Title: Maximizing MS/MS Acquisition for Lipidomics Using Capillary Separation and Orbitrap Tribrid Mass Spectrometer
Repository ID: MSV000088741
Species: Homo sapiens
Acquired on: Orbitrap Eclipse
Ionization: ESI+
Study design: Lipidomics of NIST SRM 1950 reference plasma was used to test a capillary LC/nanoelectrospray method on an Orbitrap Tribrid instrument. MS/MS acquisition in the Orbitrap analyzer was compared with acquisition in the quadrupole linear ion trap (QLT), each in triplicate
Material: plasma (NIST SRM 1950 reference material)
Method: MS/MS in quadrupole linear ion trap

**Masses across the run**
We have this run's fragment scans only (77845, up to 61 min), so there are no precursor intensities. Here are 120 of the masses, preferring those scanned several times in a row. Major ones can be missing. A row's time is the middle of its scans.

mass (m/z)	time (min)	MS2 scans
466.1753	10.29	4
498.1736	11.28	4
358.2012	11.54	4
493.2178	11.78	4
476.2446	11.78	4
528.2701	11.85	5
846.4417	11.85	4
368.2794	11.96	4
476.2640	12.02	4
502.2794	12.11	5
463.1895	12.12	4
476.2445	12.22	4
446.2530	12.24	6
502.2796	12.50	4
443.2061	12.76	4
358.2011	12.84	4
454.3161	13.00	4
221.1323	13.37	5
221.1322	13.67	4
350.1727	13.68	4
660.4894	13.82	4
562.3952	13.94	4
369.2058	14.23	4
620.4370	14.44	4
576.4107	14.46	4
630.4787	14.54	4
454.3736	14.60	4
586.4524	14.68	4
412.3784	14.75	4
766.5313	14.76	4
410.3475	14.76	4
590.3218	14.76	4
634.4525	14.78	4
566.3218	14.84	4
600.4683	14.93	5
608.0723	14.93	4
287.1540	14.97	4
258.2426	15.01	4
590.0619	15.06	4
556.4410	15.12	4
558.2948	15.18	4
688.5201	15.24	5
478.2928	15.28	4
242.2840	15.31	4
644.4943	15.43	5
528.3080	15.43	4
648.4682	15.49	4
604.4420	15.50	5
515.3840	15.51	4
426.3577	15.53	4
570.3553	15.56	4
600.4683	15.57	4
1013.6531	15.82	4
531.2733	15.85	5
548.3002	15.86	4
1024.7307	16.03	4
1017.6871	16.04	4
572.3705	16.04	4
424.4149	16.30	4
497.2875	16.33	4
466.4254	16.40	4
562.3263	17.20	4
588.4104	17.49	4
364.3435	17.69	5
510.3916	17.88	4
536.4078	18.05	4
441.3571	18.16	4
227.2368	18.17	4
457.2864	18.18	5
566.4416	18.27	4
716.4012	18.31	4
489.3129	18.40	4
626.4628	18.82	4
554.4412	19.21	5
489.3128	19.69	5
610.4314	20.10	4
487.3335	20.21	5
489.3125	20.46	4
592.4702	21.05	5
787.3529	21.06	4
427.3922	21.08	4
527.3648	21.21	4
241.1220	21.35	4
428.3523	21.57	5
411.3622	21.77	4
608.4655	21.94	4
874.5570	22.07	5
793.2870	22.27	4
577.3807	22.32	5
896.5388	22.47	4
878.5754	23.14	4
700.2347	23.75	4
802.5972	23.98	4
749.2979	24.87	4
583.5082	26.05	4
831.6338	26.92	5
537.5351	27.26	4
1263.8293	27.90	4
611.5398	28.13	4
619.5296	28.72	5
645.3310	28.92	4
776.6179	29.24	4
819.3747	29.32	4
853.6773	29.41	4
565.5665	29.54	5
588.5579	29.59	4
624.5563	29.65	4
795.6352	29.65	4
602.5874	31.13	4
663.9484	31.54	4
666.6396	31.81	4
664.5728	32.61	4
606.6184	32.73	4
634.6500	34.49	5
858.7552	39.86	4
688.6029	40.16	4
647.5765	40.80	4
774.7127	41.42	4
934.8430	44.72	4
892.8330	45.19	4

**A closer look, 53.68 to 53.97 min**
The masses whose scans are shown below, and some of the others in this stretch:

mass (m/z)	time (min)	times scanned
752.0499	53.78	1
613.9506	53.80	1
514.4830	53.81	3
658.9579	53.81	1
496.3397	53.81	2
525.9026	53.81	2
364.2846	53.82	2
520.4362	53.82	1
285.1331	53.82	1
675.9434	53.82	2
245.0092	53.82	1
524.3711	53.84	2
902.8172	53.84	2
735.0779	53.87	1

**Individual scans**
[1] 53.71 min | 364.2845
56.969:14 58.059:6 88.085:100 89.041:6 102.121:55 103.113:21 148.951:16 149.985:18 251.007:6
Tentative composition C22H38NO3+. A better scan would help confirm this. Much of the strong signal is not assigned to this ion.

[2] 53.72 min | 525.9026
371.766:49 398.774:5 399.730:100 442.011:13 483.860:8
Reads as inorganic or metal-containing ion. Confidence 0.65.

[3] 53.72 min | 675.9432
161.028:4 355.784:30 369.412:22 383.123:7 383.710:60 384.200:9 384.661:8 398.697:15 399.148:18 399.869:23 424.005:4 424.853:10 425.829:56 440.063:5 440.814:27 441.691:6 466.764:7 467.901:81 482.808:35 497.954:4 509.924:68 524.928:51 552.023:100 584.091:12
Reads as inorganic or metal-containing ion. Confidence 0.65.

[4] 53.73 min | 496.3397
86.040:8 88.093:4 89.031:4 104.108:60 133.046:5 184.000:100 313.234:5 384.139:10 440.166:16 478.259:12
Tentative composition C24H51NO7P+. Confidence 0.88. Likely class: Glycerophospholipids.
Assigned peaks: 184.000 = C3H7NO6P+

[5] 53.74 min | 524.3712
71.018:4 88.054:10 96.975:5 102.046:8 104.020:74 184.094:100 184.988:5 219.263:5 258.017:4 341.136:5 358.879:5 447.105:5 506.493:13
Tentative composition C26H55NO7P+.

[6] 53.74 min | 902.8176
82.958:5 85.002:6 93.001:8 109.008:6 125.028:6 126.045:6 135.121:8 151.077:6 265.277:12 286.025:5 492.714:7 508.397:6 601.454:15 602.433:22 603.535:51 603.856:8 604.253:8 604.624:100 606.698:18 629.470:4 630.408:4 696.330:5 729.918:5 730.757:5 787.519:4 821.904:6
triacylglycerol; TG 54:3; C57H104O6; [M+NH4]+. Only the total of carbons and double bonds is known.
Assigned peaks: 508.397 = C30H54NO5+; 603.535 = C39H71O4+

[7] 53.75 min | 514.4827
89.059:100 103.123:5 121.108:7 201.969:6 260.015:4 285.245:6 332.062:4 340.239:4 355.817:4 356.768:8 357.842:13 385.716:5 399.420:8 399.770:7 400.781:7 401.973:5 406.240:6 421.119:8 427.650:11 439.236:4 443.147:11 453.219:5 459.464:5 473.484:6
Tentative composition C31H64NO4+. Confidence 0.59.
Assigned peaks: 399.420 = C26H55O2+

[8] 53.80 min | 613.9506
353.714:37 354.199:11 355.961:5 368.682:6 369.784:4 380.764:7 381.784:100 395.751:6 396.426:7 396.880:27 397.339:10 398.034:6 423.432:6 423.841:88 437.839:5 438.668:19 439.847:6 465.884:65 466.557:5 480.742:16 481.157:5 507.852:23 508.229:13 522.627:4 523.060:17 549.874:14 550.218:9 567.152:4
Reads as inorganic or metal-containing ion. Confidence 0.65.

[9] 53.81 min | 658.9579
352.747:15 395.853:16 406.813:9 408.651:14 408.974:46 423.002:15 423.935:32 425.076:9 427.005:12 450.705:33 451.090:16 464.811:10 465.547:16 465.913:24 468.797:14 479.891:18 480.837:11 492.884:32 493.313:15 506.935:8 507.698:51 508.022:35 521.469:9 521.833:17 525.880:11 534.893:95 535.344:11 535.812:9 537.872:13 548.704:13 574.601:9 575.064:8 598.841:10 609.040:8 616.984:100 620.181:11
Reads as inorganic or metal-containing ion. Confidence 0.65.

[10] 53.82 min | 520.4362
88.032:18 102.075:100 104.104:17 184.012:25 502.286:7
Tentative composition C32H58NO4+. A better scan would help confirm this.

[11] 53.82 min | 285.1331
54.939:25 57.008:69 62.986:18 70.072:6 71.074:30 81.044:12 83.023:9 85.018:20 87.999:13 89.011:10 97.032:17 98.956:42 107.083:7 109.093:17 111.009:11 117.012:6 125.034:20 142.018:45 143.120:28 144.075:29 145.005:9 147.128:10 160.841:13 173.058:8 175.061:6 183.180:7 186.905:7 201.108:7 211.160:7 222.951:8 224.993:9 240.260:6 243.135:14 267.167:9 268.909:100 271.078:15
No confident formula. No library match.

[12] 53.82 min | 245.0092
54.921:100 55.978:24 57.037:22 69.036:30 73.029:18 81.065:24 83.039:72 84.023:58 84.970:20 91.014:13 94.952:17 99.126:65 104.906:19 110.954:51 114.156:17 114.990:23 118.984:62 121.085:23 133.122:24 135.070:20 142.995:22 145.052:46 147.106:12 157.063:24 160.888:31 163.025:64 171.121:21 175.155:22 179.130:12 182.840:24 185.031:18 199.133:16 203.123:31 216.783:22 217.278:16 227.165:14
No confident formula. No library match.

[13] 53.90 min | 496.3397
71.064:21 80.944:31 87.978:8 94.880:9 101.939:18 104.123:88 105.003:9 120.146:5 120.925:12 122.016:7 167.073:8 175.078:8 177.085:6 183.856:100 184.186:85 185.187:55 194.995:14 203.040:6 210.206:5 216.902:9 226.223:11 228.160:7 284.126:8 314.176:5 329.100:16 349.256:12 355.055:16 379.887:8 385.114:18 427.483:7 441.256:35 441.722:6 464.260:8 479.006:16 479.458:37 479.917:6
Tentative composition C24H51NO7P+. Much of the strong signal is not assigned to this ion.

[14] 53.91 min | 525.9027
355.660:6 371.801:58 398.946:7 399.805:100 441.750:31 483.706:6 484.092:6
Reads as inorganic or metal-containing ion. Confidence 0.65.

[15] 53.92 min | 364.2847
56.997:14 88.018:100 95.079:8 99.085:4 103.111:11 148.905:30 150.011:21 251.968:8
Tentative composition C22H38NO3+. Confidence 0.81.
Assigned peaks: 56.997 = C2HO2+; 103.111 = C6H15O+

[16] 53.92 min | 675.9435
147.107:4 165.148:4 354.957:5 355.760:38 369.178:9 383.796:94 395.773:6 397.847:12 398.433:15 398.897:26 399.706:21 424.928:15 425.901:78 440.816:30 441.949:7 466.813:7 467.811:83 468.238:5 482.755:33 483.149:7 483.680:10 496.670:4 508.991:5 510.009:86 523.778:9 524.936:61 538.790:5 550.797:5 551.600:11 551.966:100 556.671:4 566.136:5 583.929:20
Reads as inorganic or metal-containing ion. Confidence 0.65.

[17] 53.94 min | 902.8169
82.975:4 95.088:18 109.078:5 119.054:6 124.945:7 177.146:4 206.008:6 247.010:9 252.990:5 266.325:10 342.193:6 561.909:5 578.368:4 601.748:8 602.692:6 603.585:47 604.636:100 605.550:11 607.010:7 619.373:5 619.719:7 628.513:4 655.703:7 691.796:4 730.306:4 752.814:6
The ion is C57H108NO6+. Confidence 0.97. Likely class: Glycerolipids.
Assigned peaks: 604.636 = C41H82NO+; 605.550 = C39H73O4+

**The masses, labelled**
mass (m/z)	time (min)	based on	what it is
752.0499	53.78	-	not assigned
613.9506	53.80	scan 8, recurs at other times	probably an inorganic or metal-containing ion (perhaps background, or a peak's tail)
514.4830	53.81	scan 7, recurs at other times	tentatively C31H64NO4+ (perhaps background, or a peak's tail)
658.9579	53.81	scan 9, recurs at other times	probably an inorganic or metal-containing ion (perhaps background, or a peak's tail)
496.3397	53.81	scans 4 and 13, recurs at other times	tentatively C24H51NO7P+ (perhaps background, or a peak's tail)
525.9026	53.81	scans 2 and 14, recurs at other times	probably an inorganic or metal-containing ion (perhaps background, or a peak's tail)
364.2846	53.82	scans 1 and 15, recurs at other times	tentatively C22H38NO3+ (the spectrum may be mixed) (perhaps background, or a peak's tail)
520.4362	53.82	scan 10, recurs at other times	tentatively C32H58NO4+ (perhaps background, or a peak's tail)
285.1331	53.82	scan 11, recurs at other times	not assigned (perhaps background, or a peak's tail)
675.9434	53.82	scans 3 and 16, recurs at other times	probably an inorganic or metal-containing ion (perhaps background, or a peak's tail)
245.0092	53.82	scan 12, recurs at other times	not assigned (perhaps background, or a peak's tail)
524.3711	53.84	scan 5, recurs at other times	tentatively C26H55NO7P+ (perhaps background, or a peak's tail)
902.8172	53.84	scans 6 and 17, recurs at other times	TG 54:3, C57H104O6 [M+NH4]+ (perhaps background, or a peak's tail)
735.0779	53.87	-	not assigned